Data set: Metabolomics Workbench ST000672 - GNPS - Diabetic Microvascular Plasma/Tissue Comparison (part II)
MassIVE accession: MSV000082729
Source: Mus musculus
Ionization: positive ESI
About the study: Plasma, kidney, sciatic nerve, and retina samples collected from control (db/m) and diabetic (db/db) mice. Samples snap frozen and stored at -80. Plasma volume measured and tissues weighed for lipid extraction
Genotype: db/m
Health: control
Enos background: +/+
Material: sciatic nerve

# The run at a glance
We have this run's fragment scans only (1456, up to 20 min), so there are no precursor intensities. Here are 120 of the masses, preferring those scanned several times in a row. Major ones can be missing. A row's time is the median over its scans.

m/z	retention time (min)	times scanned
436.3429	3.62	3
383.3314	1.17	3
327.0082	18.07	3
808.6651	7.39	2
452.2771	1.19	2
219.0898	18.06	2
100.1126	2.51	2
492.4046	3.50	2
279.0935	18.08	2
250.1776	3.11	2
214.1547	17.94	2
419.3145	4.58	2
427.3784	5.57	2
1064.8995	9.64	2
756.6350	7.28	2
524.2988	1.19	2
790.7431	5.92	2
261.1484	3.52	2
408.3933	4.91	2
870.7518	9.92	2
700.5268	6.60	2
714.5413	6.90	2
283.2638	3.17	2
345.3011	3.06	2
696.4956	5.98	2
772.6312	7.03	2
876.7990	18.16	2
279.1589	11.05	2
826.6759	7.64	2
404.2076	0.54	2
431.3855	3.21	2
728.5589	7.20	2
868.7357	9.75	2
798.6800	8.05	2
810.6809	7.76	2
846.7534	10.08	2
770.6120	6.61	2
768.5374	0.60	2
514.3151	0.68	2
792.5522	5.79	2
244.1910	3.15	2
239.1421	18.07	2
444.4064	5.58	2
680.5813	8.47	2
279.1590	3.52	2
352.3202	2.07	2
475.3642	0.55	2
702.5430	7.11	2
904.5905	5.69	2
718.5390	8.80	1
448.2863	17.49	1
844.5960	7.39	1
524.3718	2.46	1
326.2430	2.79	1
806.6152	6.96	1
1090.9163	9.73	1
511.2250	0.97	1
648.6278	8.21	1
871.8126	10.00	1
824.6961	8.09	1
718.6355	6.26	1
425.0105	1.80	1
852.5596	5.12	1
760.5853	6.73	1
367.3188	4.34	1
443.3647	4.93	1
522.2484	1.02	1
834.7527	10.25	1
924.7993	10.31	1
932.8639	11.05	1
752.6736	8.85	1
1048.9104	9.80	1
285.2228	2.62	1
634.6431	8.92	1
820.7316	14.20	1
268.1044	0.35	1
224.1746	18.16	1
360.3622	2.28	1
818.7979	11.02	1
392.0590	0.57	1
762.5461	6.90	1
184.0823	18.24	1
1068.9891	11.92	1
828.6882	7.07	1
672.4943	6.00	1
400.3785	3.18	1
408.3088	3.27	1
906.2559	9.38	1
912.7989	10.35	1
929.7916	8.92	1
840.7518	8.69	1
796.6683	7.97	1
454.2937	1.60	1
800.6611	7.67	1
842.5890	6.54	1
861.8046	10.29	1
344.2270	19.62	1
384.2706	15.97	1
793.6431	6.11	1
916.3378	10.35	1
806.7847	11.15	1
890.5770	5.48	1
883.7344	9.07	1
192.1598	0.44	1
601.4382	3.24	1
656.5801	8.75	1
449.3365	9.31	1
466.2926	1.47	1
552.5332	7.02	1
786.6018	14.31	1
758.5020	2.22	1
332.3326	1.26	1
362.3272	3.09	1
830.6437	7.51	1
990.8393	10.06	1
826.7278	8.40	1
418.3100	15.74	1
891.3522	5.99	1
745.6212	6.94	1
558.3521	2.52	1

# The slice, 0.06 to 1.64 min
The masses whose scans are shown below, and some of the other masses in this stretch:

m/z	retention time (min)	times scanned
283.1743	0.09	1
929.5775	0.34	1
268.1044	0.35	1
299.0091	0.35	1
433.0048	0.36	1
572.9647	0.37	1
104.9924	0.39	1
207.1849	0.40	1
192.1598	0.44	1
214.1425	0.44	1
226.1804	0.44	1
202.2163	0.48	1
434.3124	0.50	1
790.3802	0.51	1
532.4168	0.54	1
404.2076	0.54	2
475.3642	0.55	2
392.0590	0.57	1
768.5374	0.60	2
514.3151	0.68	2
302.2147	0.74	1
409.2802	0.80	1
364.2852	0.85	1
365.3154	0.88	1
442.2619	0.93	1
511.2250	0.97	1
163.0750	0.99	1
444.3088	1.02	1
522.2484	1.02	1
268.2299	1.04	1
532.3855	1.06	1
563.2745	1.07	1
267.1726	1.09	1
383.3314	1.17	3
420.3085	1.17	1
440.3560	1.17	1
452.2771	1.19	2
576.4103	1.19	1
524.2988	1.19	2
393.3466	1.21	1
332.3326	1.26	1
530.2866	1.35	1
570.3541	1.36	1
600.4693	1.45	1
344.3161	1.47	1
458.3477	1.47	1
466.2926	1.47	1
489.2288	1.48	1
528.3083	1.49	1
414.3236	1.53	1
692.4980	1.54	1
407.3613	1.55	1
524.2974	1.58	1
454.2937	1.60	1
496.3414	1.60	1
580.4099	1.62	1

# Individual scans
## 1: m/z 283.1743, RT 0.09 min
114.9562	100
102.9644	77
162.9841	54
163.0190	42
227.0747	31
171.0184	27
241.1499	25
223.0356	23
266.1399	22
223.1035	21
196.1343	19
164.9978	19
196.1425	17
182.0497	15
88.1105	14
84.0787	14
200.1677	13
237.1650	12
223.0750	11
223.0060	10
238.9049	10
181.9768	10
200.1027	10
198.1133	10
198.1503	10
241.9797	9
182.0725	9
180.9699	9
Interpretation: Ion formula probably C12H27O7+. Possibly formed in the source. Some main peaks are unassigned, so the spectrum may be mixed.

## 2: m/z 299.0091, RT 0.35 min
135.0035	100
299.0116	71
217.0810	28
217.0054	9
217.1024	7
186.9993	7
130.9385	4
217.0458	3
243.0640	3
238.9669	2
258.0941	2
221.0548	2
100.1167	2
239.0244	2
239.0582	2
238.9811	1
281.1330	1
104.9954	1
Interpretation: Formula candidates: C14H7ClF3O2+ 0.17.

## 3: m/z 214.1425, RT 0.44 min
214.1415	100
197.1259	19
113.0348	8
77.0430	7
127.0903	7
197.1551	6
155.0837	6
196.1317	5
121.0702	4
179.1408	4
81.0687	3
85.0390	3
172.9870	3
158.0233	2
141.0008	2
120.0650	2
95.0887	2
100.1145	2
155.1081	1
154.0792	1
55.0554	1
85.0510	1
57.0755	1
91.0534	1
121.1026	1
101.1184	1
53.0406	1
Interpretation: Composition C9H21NNaO3+; not identified further. Another ion of the same compound would help confirm this.

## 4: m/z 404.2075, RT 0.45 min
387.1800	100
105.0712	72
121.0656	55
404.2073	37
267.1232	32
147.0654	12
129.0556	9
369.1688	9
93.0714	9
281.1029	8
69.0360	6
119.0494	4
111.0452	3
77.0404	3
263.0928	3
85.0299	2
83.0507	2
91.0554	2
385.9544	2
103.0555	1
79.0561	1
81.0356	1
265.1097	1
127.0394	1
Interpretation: C22H30NO6+; most likely C22H26O6 as [M+NH4]+. No structure assigned. Estimated probability 0.99.
Peaks:
  105.0712 = C8H9+
  121.0656 = C8H9O+
  129.0556 = C6H9O3+
  147.0654 = C6H11O4+
  267.1232 = C14H19O5+
  281.1029 = C14H17O6+
  369.1688 = C22H25O5+ (loss of H2O + NH3)
  387.1800 = C22H27O6+ (loss of NH3)
  404.2073 = C22H30NO6+ (precursor)
Possible structures for C22H26O6 [M+NH4]+ (probability):
  Cc1ccc(C2OC3COC(c4ccc(C)cc4)OC3C(C(O)CO)O2)cc1 47%
  Cc1cccc(C2OC3COC(c4cccc(C)c4)OC3C(C(O)CO)O2)c1 6%
  Cc1ccccc1C1OC2COC(c3ccccc3C)OC2C(C(O)CO)O1 5%
  Cc1ccc(C2OCC(C3OC(c4ccc(C)cc4)OC3C(O)CO)O2)cc1 4%
  other 38%

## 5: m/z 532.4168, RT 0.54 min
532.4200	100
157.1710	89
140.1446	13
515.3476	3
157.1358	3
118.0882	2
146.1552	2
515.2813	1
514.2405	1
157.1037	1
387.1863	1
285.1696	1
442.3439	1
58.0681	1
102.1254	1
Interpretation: Low-mass fragments fit 157.1710 C9H21N2+, 140.1446 C9H18N+.

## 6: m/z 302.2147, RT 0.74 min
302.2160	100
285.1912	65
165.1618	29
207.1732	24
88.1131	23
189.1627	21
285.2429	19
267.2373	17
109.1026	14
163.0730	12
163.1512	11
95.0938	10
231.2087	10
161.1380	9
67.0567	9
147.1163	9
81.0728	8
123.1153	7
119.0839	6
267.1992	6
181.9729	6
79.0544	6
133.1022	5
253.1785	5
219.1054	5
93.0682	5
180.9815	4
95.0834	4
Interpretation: Composition C16H32NO2S+; not identified further. A better scan would help confirm this.

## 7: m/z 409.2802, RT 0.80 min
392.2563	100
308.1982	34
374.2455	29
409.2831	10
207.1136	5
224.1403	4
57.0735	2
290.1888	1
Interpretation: Ion formula probably C21H37N4O4+. Estimated probability 0.89.
Peaks:
  207.1136 = C11H15N2O2+
  224.1403 = C11H18N3O2+
  308.1982 = C16H26N3O3+
  374.2455 = C21H32N3O3+ (loss of H2O + NH3)
  392.2563 = C21H34N3O4+ (loss of NH3)
  409.2831 = C21H37N4O4+ (precursor)

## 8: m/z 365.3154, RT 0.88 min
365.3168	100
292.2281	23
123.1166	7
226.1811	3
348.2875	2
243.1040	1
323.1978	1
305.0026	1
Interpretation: C22H41N2O2+; most likely C22H40N2O2 as [M+H]+. No structure assigned. Estimated probability 0.97.
Peaks:
  123.1166 = C9H15+
  226.1811 = C13H24NO2+
  292.2281 = C18H30NO2+ (loss of C4H11N)
  365.3168 = C22H41N2O2+ (precursor)
Possible structures for C22H40N2O2 [M+H]+ (probability):
  CCC(C)(CC)C1C(=O)N(C2CC(C)(C)NC(C)(C)C2)C(=O)C1C(C)C 6%
  CCCCCCCCCC1CC(=O)N(C2CC(C)(C)NC(C)(C)C2)C1=O (in silico) 4%
  other 90%

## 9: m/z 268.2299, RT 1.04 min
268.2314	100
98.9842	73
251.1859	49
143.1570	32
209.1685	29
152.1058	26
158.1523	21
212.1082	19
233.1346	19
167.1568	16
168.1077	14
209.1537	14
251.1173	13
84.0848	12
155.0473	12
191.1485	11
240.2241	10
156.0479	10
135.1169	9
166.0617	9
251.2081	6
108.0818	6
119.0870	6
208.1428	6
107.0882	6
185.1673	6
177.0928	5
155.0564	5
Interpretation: Low-mass fragments fit 108.0818 C7H10N+.

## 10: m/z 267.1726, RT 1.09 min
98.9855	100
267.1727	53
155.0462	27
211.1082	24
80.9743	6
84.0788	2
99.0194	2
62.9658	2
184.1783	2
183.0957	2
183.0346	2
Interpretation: C12H27O4P, seen as [M+H]+; assigned to Tributyl phosphate, CCCCOP(=O)(OCCCC)OCCCC. Estimated probability 0.92.
Peaks:
  80.9743 = H2O3P+
  98.9855 = H4O4P+
  155.0462 = C4H12O4P+
  267.1727 = C12H28O4P+ (precursor)
Possible structures for C12H27O4P [M+H]+ (probability):
  Tributyl phosphate, CCCCOP(=O)(OCCCC)OCCCC 92%
  other 8%

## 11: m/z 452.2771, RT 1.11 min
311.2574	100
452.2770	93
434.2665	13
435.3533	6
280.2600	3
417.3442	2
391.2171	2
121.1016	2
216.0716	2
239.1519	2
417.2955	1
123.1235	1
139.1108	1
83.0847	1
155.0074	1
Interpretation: LPE 16:1, C21H42NO7P, [M+H]+; lysophosphatidylethanolamine by its class-specific fragments.
Peaks:
  311.2574 = C19H35O3+
  434.2665 = C21H41NO6P+ (loss of H2O)
  452.2770 = C21H43NO7P+ (precursor)

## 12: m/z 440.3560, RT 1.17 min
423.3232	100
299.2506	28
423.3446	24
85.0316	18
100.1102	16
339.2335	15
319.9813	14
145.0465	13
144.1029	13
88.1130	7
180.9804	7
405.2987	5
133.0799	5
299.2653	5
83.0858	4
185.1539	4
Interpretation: Ion formula probably C22H50NO7+. A better scan would help confirm this.

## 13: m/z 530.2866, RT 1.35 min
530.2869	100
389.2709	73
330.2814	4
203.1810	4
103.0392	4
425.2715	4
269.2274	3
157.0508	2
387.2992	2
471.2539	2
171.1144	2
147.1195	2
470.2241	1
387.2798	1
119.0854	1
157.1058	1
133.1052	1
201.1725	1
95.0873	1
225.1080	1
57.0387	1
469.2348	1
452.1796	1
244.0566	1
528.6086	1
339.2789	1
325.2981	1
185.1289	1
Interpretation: Composition C26H45NO8P+; not identified further. Estimated probability 0.97.
Peaks:
  103.0392 = C4H7O3+
  203.1810 = C15H23+
  269.2274 = C20H29+
  330.2814 = C22H36NO+
  389.2709 = C24H37O4+
  530.2869 = C26H45NO8P+ (precursor)

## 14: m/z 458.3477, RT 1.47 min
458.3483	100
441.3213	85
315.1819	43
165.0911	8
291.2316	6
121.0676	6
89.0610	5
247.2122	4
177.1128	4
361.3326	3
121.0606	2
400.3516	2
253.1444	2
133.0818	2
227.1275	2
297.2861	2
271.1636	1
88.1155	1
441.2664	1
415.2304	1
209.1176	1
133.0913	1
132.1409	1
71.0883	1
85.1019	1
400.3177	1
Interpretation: C25H48NO6+; most likely C25H44O6 as [M+NH4]+. No structure assigned. Estimated probability 0.97. Likely class: Benzene and substituted derivatives.
Peaks:
  165.0911 = C10H13O2+
  315.1819 = C16H27O6+
  361.3326 = C21H45O4+ (loss of C4H3NO2)
  441.3213 = C25H45O6+ (loss of NH3)
  458.3483 = C25H48NO6+ (precursor)
Possible structures for C25H44O6 [M+NH4]+ (probability):
  CCCCCCC(C)(C)c1ccc(OCCOCCOCCOCCOCCO)cc1 50%
  CCCCCCCCCc1ccc(OCCOCCOCCOCCOCCO)cc1 6%
  CCC(C)CCC(CC)c1ccc(OCCOCCOCCOCCOCCO)cc1 4%
  CCCCCC(C)(CC)c1ccc(OCCOCCOCCOCCOCCO)cc1 4%
  other 36%

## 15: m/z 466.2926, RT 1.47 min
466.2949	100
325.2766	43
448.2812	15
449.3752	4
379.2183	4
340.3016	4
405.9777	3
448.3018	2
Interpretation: Level 3: LPE 17:1 | C22H44NO7P | [M+H]+.
Peaks:
  325.2766 = C20H37O3+
  448.2812 = C22H43NO6P+ (loss of H2O)
  466.2949 = C22H45NO7P+ (precursor)

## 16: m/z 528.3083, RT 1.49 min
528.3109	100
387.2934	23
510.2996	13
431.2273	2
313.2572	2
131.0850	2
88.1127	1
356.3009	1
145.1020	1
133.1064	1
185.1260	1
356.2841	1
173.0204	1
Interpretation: LPE 22:5, C27H46NO7P, [M+H]+; lysophosphatidylethanolamine by its class-specific fragments. Double-bond position and branching are not determined.
Peaks:
  88.1127 = C5H14N+
  131.0850 = C10H11+
  145.1020 = C11H13+
  510.2996 = C27H45NO6P+ (loss of H2O)
  528.3109 = C27H47NO7P+ (precursor)

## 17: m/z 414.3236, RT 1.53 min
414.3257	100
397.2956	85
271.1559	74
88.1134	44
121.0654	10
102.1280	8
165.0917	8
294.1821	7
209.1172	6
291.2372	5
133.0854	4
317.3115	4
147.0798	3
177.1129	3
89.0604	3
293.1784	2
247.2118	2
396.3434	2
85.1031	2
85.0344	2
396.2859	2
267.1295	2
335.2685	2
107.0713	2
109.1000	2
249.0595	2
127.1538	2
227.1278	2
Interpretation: Composition C23H44NO5+; not identified further. Estimated probability 0.99.
Peaks:
  121.0654 = C8H9O+
  147.0798 = C10H11O+
  165.0917 = C10H13O2+
  209.1172 = C12H17O3+
  271.1559 = C14H23O5+
  397.2956 = C23H41O5+ (loss of NH3)
  414.3257 = C23H44NO5+ (precursor)

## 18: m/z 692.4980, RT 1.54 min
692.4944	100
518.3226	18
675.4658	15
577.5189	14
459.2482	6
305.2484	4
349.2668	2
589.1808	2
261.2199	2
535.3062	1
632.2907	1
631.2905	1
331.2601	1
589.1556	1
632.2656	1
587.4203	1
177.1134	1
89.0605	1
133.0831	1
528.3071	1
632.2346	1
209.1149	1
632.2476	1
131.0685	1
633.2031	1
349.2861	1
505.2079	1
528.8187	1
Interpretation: Ion formula probably C36H70NO11+.

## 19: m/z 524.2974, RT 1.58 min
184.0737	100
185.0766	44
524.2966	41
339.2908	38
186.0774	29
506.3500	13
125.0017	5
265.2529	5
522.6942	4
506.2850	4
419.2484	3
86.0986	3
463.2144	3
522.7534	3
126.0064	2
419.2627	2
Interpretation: Tentatively the lipid PC 16:1;O (C24H46NO9P, [M+H]+). Estimated probability 0.67.
Peaks:
  184.0737 = C5H15NO4P+
  265.2529 = C18H33O+
  339.2908 = C21H39O3+
  524.2966 = C24H47NO9P+ (precursor)

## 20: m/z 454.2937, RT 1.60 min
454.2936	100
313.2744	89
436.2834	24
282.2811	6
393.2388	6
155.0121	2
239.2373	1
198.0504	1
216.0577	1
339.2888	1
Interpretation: lysophosphatidylethanolamine; LPE 16:0; C21H44NO7P; [M+H]+.
Peaks:
  282.2811 = C18H36NO+
  313.2744 = C19H37O3+
  393.2388 = C19H38O6P+ (loss of C2H7NO)
  436.2834 = C21H43NO6P+ (loss of H2O)
  454.2936 = C21H45NO7P+ (precursor)

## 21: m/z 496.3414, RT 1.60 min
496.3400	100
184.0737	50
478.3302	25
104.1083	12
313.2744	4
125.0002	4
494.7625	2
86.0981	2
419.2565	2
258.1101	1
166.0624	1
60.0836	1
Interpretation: Level 3: LPC 16:0 | C24H50NO7P | [M+H]+.
Peaks:
  104.1083 = C5H14NO+
  125.0002 = C2H6O4P+
  184.0737 = C5H15NO4P+
  313.2744 = C19H37O3+
  478.3302 = C24H49NO6P+ (loss of H2O)
  496.3400 = C24H51NO7P+ (precursor)

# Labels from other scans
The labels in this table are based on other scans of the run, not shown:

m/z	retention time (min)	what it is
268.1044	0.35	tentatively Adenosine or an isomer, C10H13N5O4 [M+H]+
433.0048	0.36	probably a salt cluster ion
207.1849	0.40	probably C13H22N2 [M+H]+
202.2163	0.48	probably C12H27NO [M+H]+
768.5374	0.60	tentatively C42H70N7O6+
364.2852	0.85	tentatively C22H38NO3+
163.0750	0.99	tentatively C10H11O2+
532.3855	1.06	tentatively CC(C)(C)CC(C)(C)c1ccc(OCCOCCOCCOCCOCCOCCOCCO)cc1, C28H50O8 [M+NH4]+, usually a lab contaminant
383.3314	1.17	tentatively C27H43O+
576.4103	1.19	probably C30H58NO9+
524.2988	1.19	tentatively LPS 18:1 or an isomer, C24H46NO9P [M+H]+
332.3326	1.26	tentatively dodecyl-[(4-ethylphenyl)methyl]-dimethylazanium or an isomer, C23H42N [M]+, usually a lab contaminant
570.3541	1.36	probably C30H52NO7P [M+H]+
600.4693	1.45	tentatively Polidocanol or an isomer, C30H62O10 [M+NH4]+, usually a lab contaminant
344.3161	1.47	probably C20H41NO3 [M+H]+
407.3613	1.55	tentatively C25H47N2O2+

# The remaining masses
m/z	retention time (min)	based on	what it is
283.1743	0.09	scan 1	tentatively C12H27O7+ (the spectrum may be mixed)
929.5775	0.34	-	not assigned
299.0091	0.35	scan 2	not assigned
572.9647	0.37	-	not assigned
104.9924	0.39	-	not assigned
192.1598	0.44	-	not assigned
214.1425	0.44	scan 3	probably C9H21NNaO3+
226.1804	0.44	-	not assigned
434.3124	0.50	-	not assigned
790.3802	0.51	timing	probably [2M+NH4]+ of the molecule that gives 404.2076 (C22H26O6)
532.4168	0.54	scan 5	not assigned
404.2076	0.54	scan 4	probably C22H26O6 [M+NH4]+
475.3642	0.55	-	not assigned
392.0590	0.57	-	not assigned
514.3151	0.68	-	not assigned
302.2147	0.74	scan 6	probably C16H32NO2S+
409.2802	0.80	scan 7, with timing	tentatively C21H37N4O4+, though it may just be [M+2Na-H]+ of the molecule that gives 365.3154 (C22H40N2O2)
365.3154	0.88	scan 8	probably C22H40N2O2 [M+H]+
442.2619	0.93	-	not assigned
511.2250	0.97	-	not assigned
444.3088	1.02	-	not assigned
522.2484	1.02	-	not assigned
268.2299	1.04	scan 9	not assigned
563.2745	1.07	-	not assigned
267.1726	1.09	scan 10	Tributyl phosphate, C12H27O4P [M+H]+, usually a lab contaminant
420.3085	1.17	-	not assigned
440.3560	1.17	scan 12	tentatively C22H50NO7+
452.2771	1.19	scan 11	LPE 16:1, C21H42NO7P [M+H]+
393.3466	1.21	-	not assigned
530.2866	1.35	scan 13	C26H45NO8P+
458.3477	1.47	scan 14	probably C25H44O6 [M+NH4]+
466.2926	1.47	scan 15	LPE 17:1, C22H44NO7P [M+H]+
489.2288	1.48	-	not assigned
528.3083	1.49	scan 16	LPE 22:5, C27H46NO7P [M+H]+
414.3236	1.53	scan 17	C23H44NO5+
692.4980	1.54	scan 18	tentatively C36H70NO11+
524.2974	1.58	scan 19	tentatively PC 16:1;O, C24H46NO9P [M+H]+
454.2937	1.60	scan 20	LPE 16:0, C21H44NO7P [M+H]+
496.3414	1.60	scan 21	LPC 16:0, C24H50NO7P [M+H]+
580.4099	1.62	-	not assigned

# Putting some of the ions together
- At 0.54 min, 2 masses probably come from one molecule, C22H26O6: 404.2076 [M+NH4]+ and 790.3802 [2M+NH4]+.